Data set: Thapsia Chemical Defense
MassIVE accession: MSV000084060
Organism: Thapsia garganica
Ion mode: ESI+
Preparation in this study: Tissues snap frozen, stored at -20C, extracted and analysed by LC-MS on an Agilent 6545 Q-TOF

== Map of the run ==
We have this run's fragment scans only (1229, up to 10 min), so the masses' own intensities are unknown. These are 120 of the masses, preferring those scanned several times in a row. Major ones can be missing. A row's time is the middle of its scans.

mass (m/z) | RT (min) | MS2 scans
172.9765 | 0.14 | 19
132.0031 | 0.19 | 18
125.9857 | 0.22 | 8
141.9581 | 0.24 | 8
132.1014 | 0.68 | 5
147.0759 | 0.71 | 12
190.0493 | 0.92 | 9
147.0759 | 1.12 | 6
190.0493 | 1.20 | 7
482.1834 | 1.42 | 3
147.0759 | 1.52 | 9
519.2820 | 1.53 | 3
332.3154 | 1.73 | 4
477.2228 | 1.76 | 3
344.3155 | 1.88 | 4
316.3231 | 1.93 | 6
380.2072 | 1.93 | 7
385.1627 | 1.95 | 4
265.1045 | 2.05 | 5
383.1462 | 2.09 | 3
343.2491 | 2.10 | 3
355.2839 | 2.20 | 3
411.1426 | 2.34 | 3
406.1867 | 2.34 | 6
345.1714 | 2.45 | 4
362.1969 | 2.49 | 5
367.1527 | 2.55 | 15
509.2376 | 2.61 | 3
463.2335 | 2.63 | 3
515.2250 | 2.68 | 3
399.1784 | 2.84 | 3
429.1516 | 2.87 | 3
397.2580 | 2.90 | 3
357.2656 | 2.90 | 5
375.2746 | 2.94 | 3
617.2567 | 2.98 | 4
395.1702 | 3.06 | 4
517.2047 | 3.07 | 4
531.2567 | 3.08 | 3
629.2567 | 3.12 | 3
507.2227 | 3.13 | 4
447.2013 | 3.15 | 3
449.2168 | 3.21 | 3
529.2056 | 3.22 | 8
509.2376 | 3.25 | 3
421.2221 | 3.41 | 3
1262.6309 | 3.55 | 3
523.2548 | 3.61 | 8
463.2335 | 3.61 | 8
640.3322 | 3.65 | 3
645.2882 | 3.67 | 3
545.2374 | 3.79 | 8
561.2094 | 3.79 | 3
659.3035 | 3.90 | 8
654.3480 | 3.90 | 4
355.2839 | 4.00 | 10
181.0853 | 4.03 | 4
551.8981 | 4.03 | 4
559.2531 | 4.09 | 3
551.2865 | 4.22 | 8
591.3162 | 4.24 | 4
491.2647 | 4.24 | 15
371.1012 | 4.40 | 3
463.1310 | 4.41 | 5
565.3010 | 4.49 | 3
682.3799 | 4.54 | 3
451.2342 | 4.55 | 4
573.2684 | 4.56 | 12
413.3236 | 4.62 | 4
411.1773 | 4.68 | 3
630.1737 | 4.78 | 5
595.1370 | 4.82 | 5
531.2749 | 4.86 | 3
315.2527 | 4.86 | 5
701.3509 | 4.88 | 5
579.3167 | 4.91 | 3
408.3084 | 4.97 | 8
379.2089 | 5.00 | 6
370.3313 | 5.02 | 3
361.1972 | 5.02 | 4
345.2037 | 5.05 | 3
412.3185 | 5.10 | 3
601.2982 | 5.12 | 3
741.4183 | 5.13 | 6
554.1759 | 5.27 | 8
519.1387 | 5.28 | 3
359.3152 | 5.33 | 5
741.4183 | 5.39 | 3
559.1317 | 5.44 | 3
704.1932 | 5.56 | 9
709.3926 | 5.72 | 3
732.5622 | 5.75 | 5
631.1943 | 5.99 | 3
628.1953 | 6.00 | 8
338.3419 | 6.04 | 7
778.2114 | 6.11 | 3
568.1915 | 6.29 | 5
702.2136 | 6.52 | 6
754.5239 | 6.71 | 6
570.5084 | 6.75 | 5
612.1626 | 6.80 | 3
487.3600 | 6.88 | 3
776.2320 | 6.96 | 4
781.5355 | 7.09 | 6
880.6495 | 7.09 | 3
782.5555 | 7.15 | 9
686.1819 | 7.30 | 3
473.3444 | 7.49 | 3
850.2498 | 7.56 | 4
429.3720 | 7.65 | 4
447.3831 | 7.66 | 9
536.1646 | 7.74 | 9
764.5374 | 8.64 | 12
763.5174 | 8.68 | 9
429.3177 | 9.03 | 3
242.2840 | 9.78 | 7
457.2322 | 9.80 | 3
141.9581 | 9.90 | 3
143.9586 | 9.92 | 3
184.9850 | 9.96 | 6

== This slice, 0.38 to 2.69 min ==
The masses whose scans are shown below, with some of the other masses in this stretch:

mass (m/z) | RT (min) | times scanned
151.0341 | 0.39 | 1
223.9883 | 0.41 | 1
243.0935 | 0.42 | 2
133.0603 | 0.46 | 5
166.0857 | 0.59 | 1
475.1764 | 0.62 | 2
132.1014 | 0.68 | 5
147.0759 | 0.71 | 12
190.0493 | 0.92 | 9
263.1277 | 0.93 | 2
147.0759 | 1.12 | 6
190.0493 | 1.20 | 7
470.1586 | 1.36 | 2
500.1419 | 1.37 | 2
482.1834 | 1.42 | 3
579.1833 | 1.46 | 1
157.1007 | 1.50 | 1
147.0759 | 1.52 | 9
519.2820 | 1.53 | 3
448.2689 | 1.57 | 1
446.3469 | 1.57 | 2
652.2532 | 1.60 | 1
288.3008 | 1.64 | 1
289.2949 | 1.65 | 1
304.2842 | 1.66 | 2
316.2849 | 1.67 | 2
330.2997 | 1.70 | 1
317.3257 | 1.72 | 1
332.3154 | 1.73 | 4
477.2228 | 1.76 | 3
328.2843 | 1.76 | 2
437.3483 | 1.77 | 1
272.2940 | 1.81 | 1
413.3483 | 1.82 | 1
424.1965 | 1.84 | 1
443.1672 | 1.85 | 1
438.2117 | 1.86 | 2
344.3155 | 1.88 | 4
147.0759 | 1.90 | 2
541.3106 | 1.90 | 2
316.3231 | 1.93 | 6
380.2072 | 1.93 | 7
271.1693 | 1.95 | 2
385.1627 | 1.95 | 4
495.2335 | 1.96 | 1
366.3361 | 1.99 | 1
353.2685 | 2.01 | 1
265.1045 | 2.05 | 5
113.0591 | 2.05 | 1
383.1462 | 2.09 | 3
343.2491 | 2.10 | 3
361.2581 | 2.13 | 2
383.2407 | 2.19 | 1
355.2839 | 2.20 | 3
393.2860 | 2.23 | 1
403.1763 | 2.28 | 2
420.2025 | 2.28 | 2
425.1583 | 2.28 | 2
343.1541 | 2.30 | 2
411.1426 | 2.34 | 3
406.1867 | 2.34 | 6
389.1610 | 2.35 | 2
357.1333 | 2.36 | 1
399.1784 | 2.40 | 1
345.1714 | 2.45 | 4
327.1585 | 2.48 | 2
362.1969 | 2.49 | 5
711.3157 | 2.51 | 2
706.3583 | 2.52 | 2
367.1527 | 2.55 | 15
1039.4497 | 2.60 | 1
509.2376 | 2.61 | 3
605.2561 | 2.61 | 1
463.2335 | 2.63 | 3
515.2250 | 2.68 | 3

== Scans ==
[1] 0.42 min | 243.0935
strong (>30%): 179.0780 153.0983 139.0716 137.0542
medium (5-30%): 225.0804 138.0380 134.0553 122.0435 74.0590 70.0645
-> Losses from the precursor: CH2O2 + H2O to 179.0780. Fragments with one fitting formula: 74.0590 C3H8NO+, 70.0645 C4H8N+. Commonly read as 70.0645 (proline immonium), though other structures fit. No confident formula. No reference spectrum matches.

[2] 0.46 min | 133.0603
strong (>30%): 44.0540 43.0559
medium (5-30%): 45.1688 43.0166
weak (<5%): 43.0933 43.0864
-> Tentative composition C4H9N2O3+. Much of the strong signal is not assigned to this ion.

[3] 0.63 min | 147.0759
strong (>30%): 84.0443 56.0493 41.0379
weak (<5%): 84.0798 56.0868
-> [M+H]+ of C5H10N2O3, probably Glutamine, NC(=O)CCC(N)C(=O)O. Likely class: Carboxylic acids and derivatives.
Chance of each structure for C5H10N2O3 [M+H]+:
  Glutamine, NC(=O)CCC(N)C(=O)O, p=0.88
  something else, p=0.12
Peaks:
  84.0443 C4H6NO+ (CH5NO2 lost)
  56.0493 C3H6N+ (C2H5NO3 lost)
  41.0379 C3H5+

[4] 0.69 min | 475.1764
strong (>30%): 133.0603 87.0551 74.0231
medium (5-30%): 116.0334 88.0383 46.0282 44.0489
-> Fragments with one fitting formula: 116.0334 C4H6NO3+, 88.0383 C3H6NO2+, 87.0551 C3H7N2O+, 74.0231 C2H4NO2+, 44.0489 C2H6N+. Formula candidates: C16H31N2O14+, score 0.10. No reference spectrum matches.

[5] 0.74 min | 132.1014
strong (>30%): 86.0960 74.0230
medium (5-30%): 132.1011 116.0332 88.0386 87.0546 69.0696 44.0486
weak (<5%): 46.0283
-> Likely formula C6H13NO2 ([M+H]+, ion C6H14NO2+). This scan alone may not settle the call.
Chance of each structure for C6H13NO2 [M+H]+:
  Leucine, CC(C)CC(N)C(=O)O, p=0.15
  something else, p=0.85
Peaks:
  132.1011 C6H14NO2+ (precursor)
  88.0386 C3H6NO2+ (C3H8 lost)
  86.0960 C5H12N+ (CH2O2 lost)
  74.0230 C2H4NO2+ (C4H10 lost)
  69.0696 C5H9+ (CH5NO2 lost)
  46.0283 CH4NO+ (C5H10O lost)
  44.0486 C2H6N+ (C4H8O2 lost)

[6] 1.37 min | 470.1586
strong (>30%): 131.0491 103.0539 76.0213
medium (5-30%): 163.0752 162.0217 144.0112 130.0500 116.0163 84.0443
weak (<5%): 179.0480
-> Tentative composition C20H28N3O8S+.
Peaks:
  163.0752 C10H11O2+
  162.0217 C5H8NO3S+
  144.0112 C5H6NO2S+
  131.0491 C9H7O+
  130.0500 C5H8NO3+
  116.0163 C4H6NOS+
  103.0539 C8H7+
  84.0443 C4H6NO+
  76.0213 C2H6NS+

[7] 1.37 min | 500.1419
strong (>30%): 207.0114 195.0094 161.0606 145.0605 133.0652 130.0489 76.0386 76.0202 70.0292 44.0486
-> Fragments with one fitting formula: 130.0489 C5H8NO3+, 76.0386 C2H6NO2+, 70.0292 C3H4NO+, 44.0486 C2H6N+. No confident formula. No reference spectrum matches.

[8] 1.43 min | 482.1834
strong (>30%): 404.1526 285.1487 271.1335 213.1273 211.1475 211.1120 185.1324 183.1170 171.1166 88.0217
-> Tentative composition C23H32NO8S+. This scan alone may not settle the call.
Peaks:
  404.1526 C21H26NO5S+ (C2H6O3 lost)
  285.1487 C18H21O3+
  213.1273 C15H17O+
  211.1475 C16H19+
  211.1120 C15H15O+
  185.1324 C14H17+
  183.1170 C14H15+
  171.1166 C13H15+
  88.0217 C3H6NS+

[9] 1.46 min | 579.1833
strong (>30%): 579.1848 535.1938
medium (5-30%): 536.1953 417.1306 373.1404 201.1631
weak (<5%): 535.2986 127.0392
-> Likely formula C26H36O12 ([M+K]+, ion C26H36KO12+). Another ion of the same compound would help confirm this.
Peaks:
  579.1848 C26H36KO12+ (precursor)
  535.1938 C25H36KO10+ (CO2 lost)
  417.1306 C20H26KO7+
  201.1631 C15H21+

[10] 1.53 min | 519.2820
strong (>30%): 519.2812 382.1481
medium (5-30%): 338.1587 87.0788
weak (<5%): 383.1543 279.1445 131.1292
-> Fragments with one fitting formula: 131.1292 C5H15N4+. Formula candidates: C26H39N4O7+, score 0.11. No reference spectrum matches.

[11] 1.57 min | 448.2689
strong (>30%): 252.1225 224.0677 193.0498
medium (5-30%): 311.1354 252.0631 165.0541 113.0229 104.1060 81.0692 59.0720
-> Tentative composition C25H38NO6+.
Peaks:
  311.1354 C15H21NO6+•
  252.1225 C13H18NO4+
  252.0631 C12H12O6+•
  224.0677 C11H12O5+•
  193.0498 C10H9O4+
  165.0541 C9H9O3+
  113.0229 C5H5O3+
  104.1060 C5H14NO+
  81.0692 C6H9+

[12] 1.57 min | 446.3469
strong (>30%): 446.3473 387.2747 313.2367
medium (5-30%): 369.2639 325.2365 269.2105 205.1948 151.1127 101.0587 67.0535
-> Tentative composition C24H48NO6+.
Chance of each structure for C24H44O6 [M+NH4]+:
  Stearolac, CCCCCCCCCCCCCCCCCC(=O)OC(C)C(=O)OC(C)C(=O)O, p=0.10
  Sorbitan monooleate, CCCCCCCCC=CCCCCCCCC(=O)OCC(O)C1OCC(O)C1O, p=0.03
  something else, p=0.87
Peaks:
  446.3473 C24H48NO6+ (precursor)
  387.2747 C21H39O6+ (C3H9N lost)
  369.2639 C21H37O5+
  313.2367 C18H33O4+
  269.2105 C16H29O3+
  205.1948 C15H25+
  101.0587 C5H9O2+
  67.0535 C5H7+

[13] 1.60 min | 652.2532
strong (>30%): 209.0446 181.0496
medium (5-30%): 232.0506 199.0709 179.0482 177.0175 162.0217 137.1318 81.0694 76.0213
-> Tentative composition C30H42N3O11S+.
Peaks:
  209.0446 C10H9O5+
  199.0709 C8H11N2O4+
  181.0496 C9H9O4+
  177.0175 C9H5O4+
  162.0217 C5H8NO3S+
  137.1318 C10H17+
  81.0694 C6H9+
  76.0213 C2H6NS+

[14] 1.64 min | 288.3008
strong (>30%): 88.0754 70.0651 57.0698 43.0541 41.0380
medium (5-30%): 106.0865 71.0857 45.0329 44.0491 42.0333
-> Fragments with one fitting formula: 88.0754 C4H10NO+, 71.0857 C5H11+, 70.0651 C4H8N+, 57.0698 C4H9+, 45.0329 C2H5O+, 44.0491 C2H6N+, 43.0541 C3H7+, 42.0333 C2H4N+, 41.0380 C3H5+. Commonly read as 70.0651 (proline immonium), though other structures fit. Formula candidates: C16H38N3O+, score 0.37. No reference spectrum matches.

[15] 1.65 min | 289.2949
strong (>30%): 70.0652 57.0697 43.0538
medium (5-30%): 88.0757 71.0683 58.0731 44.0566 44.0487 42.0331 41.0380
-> Fragments with one fitting formula: 88.0757 C4H10NO+, 70.0652 C4H8N+, 57.0697 C4H9+, 44.0487 C2H6N+, 43.0538 C3H7+, 42.0331 C2H4N+, 41.0380 C3H5+. Commonly read as 70.0652 (proline immonium), though other structures fit. No confident formula. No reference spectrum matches.

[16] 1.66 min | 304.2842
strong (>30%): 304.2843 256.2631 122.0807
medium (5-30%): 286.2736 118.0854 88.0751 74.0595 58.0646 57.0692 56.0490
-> Tentatively N,N-bis(2-hydroxyethyl)tridecan-1-amine oxide, CCCCCCCCCCCCC[N+]([O-])(CCO)CCO or a related isomer (C17H37NO3, [M+H]+). Likely class: Organonitrogen compounds.
Peaks:
  304.2843 C17H38NO3+ (precursor)
  286.2736 C17H36NO2+ (H2O lost)
  256.2631 C16H34NO+ (CH4O2 lost)
  122.0807 C4H12NO3+
  118.0854 C5H12NO2+
  88.0751 C4H10NO+
  74.0595 C3H8NO+
  58.0646 C3H8N+
  57.0692 C4H9+
  56.0490 C3H6N+

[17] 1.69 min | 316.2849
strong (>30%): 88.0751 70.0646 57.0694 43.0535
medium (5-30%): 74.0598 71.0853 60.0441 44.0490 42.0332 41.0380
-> Likely formula C18H37NO3 ([M+H]+, ion C18H38NO3+).
Peaks:
  88.0751 C4H10NO+
  74.0598 C3H8NO+
  71.0853 C5H11+
  70.0646 C4H8N+
  60.0441 C2H6NO+
  57.0694 C4H9+
  44.0490 C2H6N+
  43.0535 C3H7+
  42.0332 C2H4N+
  41.0380 C3H5+

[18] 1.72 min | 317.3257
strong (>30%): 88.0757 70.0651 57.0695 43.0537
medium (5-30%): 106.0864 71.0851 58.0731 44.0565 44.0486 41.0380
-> Likely formula C19H41NO2 ([M+H]+, ion C19H42NO2+). Likely class: Organonitrogen compounds. The selected precursor is its M+1 isotope peak.

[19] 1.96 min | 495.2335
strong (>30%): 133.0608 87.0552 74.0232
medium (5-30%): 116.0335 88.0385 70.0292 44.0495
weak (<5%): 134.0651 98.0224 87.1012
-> Fragments with one fitting formula: 116.0335 C4H6NO3+, 88.0385 C3H6NO2+, 87.0552 C3H7N2O+, 74.0232 C2H4NO2+, 70.0292 C3H4NO+, 44.0495 C2H6N+. Formula candidates: C24H35N2O9+, score 0.10. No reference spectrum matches.

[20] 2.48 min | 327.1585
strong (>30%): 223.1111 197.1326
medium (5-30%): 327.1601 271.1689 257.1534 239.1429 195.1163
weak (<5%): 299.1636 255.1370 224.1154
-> Tentative composition C20H23O4+.
Peaks:
  327.1601 C20H23O4+ (precursor)
  299.1636 C19H23O3+ (CO lost)
  271.1689 C18H23O2+ (C2O2 lost)
  257.1534 C17H21O2+ (C3H2O2 lost)
  255.1370 C17H19O2+ (C3H4O2 lost)
  239.1429 C17H19O+ (C3H4O3 lost)
  223.1111 C16H15O+
  197.1326 C15H17+
  195.1163 C15H15+

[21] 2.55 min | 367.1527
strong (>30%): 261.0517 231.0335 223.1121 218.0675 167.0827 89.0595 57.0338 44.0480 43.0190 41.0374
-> Tentative composition C20H24NaO5+. This scan alone may not settle the call.
Peaks:
  223.1121 C16H15O+
  57.0338 C3H5O+
  41.0374 C3H5+

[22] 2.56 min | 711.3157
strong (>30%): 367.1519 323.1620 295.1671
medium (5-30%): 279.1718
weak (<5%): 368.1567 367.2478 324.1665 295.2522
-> Tentative composition C40H48NaO10+.

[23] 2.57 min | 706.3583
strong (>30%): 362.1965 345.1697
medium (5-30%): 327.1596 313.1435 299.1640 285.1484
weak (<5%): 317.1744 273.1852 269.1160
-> Likely formula C20H24O5 ([2M+NH4]+, ion C40H52NO10+). Another ion of the same compound would help confirm this.
Peaks:
  362.1965 C20H28NO5+
  345.1697 C20H25O5+
  327.1596 C20H23O4+
  313.1435 C19H21O4+
  299.1640 C19H23O3+
  285.1484 C18H21O3+
  273.1852 C18H25O2+
  269.1160 C17H17O3+

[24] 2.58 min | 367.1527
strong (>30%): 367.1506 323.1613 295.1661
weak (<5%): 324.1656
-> Tentative composition C20H24NaO5+.
Peaks:
  367.1506 C20H24NaO5+ (precursor)
  323.1613 C19H24NaO3+ (CO2 lost)

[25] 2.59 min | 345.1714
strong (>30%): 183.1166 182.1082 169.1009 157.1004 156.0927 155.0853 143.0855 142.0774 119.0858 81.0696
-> Appears at about the same time as scan 23, and the two masses fit one molecule, C20H24O5, as [2M+NH4]+ there and [M+H]+ here. Going by this scan only: Likely calcium adduct ion: CaC17H27N3O2+.

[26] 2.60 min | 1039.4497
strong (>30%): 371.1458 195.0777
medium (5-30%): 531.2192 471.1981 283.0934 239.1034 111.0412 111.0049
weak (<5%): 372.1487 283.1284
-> Tentative composition C52H72NaO20+.
Chance of each structure for C26H36O10 [2M+Na]+:
  Nortrilobolide, CC=C(C)C(=O)OC1CC2C(=C1C)C1OC(=O)C(C)(O)C1(O)C(OC(=O)CCC)CC2(C)OC(C)=O, p=0.24
  something else, p=0.76
Peaks:
  239.1034 C14H16NaO2+
  195.0777 C12H12NaO+
  111.0412 C4H8NaO2+
  111.0049 C3H4NaO3+

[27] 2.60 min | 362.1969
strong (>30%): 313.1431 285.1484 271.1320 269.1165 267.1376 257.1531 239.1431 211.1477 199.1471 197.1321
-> Elutes with scan 23, and the two masses fit one molecule, C20H24O5, as [2M+NH4]+ there and [M+NH4]+ here. Going by this scan only: Likely calcium adduct ion: CaC16H34O6+.

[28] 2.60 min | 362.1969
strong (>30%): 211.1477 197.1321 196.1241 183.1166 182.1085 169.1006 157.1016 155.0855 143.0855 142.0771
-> Appears at about the same time as scan 23, and the two masses fit one molecule, C20H24O5, as [2M+NH4]+ there and [M+NH4]+ here. Without that clue: Likely calcium adduct ion: CaC16H34O6+.

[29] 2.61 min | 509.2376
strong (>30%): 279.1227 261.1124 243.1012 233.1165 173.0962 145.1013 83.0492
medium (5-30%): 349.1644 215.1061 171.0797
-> [M+H]+ of C26H36O10; best candidate, uncertain: Nortrilobolide, CC=C(C)C(=O)OC1CC2C(=C1C)C1OC(=O)C(C)(O)C1(O)C(OC(=O)CCC)CC2(C)OC(C)=O.
Chance of each structure for C26H36O10 [M+H]+:
  Nortrilobolide, CC=C(C)C(=O)OC1CC2C(=C1C)C1OC(=O)C(C)(O)C1(O)C(OC(=O)CCC)CC2(C)OC(C)=O, p=0.54
  something else, p=0.46
Peaks:
  349.1644 C19H25O6+
  279.1227 C15H19O5+
  261.1124 C15H17O4+
  243.1012 C15H15O3+
  233.1165 C14H17O3+
  215.1061 C14H15O2+
  173.0962 C12H13O+
  171.0797 C12H11O+
  145.1013 C11H13+
  83.0492 C5H7O+

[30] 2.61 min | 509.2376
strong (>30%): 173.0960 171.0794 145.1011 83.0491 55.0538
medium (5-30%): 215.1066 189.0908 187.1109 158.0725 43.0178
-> [M+H]+ of C26H36O10; best candidate, uncertain: Nortrilobolide, CC=C(C)C(=O)OC1CC2C(=C1C)C1OC(=O)C(C)(O)C1(O)C(OC(=O)CCC)CC2(C)OC(C)=O.
Chance of each structure for C26H36O10 [M+H]+:
  Nortrilobolide, CC=C(C)C(=O)OC1CC2C(=C1C)C1OC(=O)C(C)(O)C1(O)C(OC(=O)CCC)CC2(C)OC(C)=O, p=0.60
  something else, p=0.40
Peaks:
  215.1066 C14H15O2+
  189.0908 C12H13O2+
  187.1109 C13H15O+
  173.0960 C12H13O+
  171.0794 C12H11O+
  158.0725 C11H10O+•
  145.1011 C11H13+
  83.0491 C5H7O+
  55.0538 C4H7+
  43.0178 C2H3O+

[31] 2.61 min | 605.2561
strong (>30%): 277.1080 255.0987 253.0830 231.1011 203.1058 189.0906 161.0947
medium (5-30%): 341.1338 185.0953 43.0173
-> Tentative composition C31H41O12+. This scan alone may not settle the call.
Peaks:
  277.1080 C15H17O5+
  231.1011 C14H15O3+
  203.1058 C13H15O2+
  189.0906 C12H13O2+
  185.0953 C13H13O+
  161.0947 C11H13O+
  43.0173 C2H3O+

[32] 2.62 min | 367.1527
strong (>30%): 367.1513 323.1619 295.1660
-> Tentative composition C20H24NaO5+.
Peaks:
  367.1513 C20H24NaO5+ (precursor)
  323.1619 C19H24NaO3+ (CO2 lost)
  295.1660 C18H24NaO2+ (C2O3 lost)

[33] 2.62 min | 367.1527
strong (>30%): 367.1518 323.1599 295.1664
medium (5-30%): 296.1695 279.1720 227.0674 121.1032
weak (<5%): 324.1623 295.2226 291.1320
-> Tentative composition C20H24NaO5+.
Peaks:
  367.1518 C20H24NaO5+ (precursor)
  323.1599 C19H24NaO3+ (CO2 lost)
  227.0674 C12H12NaO3+

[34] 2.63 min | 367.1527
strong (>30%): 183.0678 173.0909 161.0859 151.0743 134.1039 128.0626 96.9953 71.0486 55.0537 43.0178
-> Tentative composition C20H24NaO5+. This scan alone may not settle the call.
Peaks:
  151.0743 C9H11O2+
  128.0626 C10H8+•
  71.0486 C4H7O+
  55.0537 C4H7+
  43.0178 C2H3O+

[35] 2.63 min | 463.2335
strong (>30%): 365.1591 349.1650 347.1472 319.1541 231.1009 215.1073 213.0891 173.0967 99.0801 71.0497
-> Tentative composition C25H35O8+.
Peaks:
  365.1591 C19H25O7+ (C6H10O lost)
  349.1650 C19H25O6+
  347.1472 C19H23O6+
  319.1541 C18H23O5+
  231.1009 C14H15O3+
  215.1073 C14H15O2+
  213.0891 C14H13O2+
  173.0967 C12H13O+
  99.0801 C6H11O+
  71.0497 C4H7O+

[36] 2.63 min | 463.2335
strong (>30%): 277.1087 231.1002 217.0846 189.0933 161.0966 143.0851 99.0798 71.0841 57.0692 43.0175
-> Tentative composition C25H35O8+. This scan alone may not settle the call.
Peaks:
  231.1002 C14H15O3+
  217.0846 C13H13O3+
  161.0966 C11H13O+
  143.0851 C11H11+
  99.0798 C6H11O+
  57.0692 C4H9+
  43.0175 C2H3O+

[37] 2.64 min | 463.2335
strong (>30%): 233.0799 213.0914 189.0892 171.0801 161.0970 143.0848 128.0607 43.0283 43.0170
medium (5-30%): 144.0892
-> Tentative composition C25H35O8+.
Chance of each structure for C25H34O8 [M+H]+:
  CCCCC(O)C=CCC1(OC(C)=O)C=CC(=O)C1=CC=CC(CCC(=O)OC)OC(C)=O, p=0.10
  something else, p=0.90
Peaks:
  233.0799 C13H13O4+
  213.0914 C14H13O2+
  189.0892 C12H13O2+
  171.0801 C12H11O+
  143.0848 C11H11+
  128.0607 C10H8+•
  43.0170 C2H3O+

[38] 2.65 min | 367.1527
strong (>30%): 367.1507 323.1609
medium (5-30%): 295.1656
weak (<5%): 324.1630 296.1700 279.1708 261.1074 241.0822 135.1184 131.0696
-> Tentative composition C20H24NaO5+.
Peaks:
  367.1507 C20H24NaO5+ (precursor)
  323.1609 C19H24NaO3+ (CO2 lost)
  295.1656 C18H24NaO2+ (C2O3 lost)
  279.1708 C18H24NaO+ (C2O4 lost)
  261.1074 C13H18NaO4+
  241.0822 C13H14NaO3+
  131.0696 C6H11O3+

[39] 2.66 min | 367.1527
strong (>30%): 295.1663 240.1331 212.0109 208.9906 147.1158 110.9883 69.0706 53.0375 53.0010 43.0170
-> Tentative composition C20H24NaO5+. This scan alone may not settle the call.
Peaks:
  147.1158 C11H15+
  69.0706 C5H9+
  53.0375 C4H5+
  53.0010 C3HO+
  43.0170 C2H3O+

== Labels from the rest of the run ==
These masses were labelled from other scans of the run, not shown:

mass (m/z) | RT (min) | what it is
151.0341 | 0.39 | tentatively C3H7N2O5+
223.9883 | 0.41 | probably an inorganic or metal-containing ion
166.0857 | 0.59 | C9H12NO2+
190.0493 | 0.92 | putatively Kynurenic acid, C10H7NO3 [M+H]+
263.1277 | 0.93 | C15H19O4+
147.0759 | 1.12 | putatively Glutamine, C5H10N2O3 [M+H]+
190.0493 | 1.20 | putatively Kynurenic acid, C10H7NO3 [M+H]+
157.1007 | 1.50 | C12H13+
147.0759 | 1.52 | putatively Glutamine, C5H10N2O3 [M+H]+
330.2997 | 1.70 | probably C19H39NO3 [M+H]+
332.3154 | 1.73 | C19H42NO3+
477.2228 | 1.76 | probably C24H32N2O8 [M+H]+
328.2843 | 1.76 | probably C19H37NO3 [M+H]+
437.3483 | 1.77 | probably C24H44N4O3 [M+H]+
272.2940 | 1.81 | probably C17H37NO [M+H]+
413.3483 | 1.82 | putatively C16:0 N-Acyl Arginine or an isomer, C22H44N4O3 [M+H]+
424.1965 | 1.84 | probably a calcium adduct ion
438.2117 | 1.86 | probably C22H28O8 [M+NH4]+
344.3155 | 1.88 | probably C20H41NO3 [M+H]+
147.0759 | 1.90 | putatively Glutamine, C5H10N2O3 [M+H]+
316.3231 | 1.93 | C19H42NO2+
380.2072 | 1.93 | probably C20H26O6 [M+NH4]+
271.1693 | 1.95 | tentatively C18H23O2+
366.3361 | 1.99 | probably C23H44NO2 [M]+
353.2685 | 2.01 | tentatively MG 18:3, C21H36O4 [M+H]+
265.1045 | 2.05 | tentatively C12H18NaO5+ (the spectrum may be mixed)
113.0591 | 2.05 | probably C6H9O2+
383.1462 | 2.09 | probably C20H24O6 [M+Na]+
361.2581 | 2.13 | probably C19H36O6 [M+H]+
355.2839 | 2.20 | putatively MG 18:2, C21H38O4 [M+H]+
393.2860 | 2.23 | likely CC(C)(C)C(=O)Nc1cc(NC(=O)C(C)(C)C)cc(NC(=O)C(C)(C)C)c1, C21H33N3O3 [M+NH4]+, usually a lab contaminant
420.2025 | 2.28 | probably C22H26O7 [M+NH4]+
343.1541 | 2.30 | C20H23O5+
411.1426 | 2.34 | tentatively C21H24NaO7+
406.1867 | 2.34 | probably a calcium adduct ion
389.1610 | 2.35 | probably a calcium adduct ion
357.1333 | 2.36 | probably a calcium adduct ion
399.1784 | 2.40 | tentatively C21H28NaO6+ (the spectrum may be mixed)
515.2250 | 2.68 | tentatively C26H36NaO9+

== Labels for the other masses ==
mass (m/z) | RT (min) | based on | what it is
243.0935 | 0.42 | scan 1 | unknown
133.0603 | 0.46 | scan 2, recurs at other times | tentatively C4H9N2O3+ (the spectrum may be mixed) (perhaps background, or a peak's tail)
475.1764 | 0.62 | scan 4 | unknown
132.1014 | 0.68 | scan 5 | probably C6H13NO2 [M+H]+
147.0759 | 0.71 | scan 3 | likely Glutamine, C5H10N2O3 [M+H]+
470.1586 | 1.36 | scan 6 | tentatively C20H28N3O8S+
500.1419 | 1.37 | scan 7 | unknown
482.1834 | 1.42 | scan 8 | tentatively C23H32NO8S+
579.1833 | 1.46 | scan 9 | probably C26H36O12 [M+K]+
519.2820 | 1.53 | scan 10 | unknown
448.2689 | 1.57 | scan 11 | tentatively C25H38NO6+
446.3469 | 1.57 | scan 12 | tentatively C24H48NO6+
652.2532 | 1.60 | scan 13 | tentatively C30H42N3O11S+
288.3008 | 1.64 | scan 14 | unknown
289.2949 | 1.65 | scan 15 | unknown
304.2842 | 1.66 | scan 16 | tentatively N,N-bis(2-hydroxyethyl)tridecan-1-amine oxide or an isomer, C17H37NO3 [M+H]+, usually a lab contaminant
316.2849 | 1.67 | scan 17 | probably C18H37NO3 [M+H]+
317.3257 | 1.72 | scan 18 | perhaps an isotope peak of C19H42NO2+
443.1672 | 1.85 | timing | probably [M+Na]+ of the molecule that gives 438.2117 (C22H28O8)
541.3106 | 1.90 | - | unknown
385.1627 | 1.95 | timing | probably [M+Na]+ of the molecule that gives 380.2072 (C20H26O6)
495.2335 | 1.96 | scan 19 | unknown
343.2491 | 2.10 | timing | probably [M+H-H2O]+ of the molecule that gives 361.2581 (C19H36O6)
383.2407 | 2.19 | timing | probably [M+Na]+ of the molecule that gives 361.2581 (C19H36O6)
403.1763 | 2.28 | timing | probably [M+H]+ of the molecule that gives 420.2025 (C22H26O7)
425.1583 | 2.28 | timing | probably [M+Na]+ of the molecule that gives 420.2025 (C22H26O7)
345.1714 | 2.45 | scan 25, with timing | probably [M+H]+ of the molecule that gives 706.3583 (C20H24O5)
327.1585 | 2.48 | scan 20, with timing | probably [M+H-H2O]+ of the molecule that gives 706.3583 (C20H24O5)
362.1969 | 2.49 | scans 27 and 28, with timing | probably [M+NH4]+ of the molecule that gives 706.3583 (C20H24O5)
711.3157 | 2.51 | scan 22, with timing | probably [2M+Na]+ of the molecule that gives 706.3583 (C20H24O5)
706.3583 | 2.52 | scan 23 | probably C20H24O5 [2M+NH4]+
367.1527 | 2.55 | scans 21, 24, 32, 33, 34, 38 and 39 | tentatively C20H24NaO5+
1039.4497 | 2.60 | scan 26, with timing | probably [2M+Na]+ of the molecule that gives 509.2376 (tentatively Nortrilobolide)
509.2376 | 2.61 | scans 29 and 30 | tentatively Nortrilobolide, C26H36O10 [M+H]+
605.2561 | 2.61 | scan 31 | tentatively C31H41O12+
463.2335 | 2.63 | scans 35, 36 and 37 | tentatively C25H35O8+

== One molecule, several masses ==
- At 1.86 min, 2 masses probably come from one molecule, C22H28O8: 438.2117 [M+NH4]+ and 443.1672 [M+Na]+.
- At 1.93 min, 2 masses probably come from one molecule, C20H26O6: 380.2072 [M+NH4]+ and 385.1627 [M+Na]+.
- At 2.13 min, 3 masses probably come from one molecule, C19H36O6: 361.2581 [M+H]+, 383.2407 [M+Na]+ and 343.2491 [M+H-H2O]+.
- At 2.28 min, 3 masses probably come from one molecule, C22H26O7: 420.2025 [M+NH4]+, 403.1763 [M+H]+ and 425.1583 [M+Na]+.
- At 2.52 min, 5 masses probably come from one molecule, C20H24O5: 706.3583 [2M+NH4]+, 345.1714 [M+H]+, 362.1969 [M+NH4]+, 327.1585 [M+H-H2O]+ and 711.3157 [2M+Na]+.
- At 2.61 min, 2 masses probably come from one molecule, tentatively Nortrilobolide (C26H36O10): 509.2376 [M+H]+ and 1039.4497 [2M+Na]+.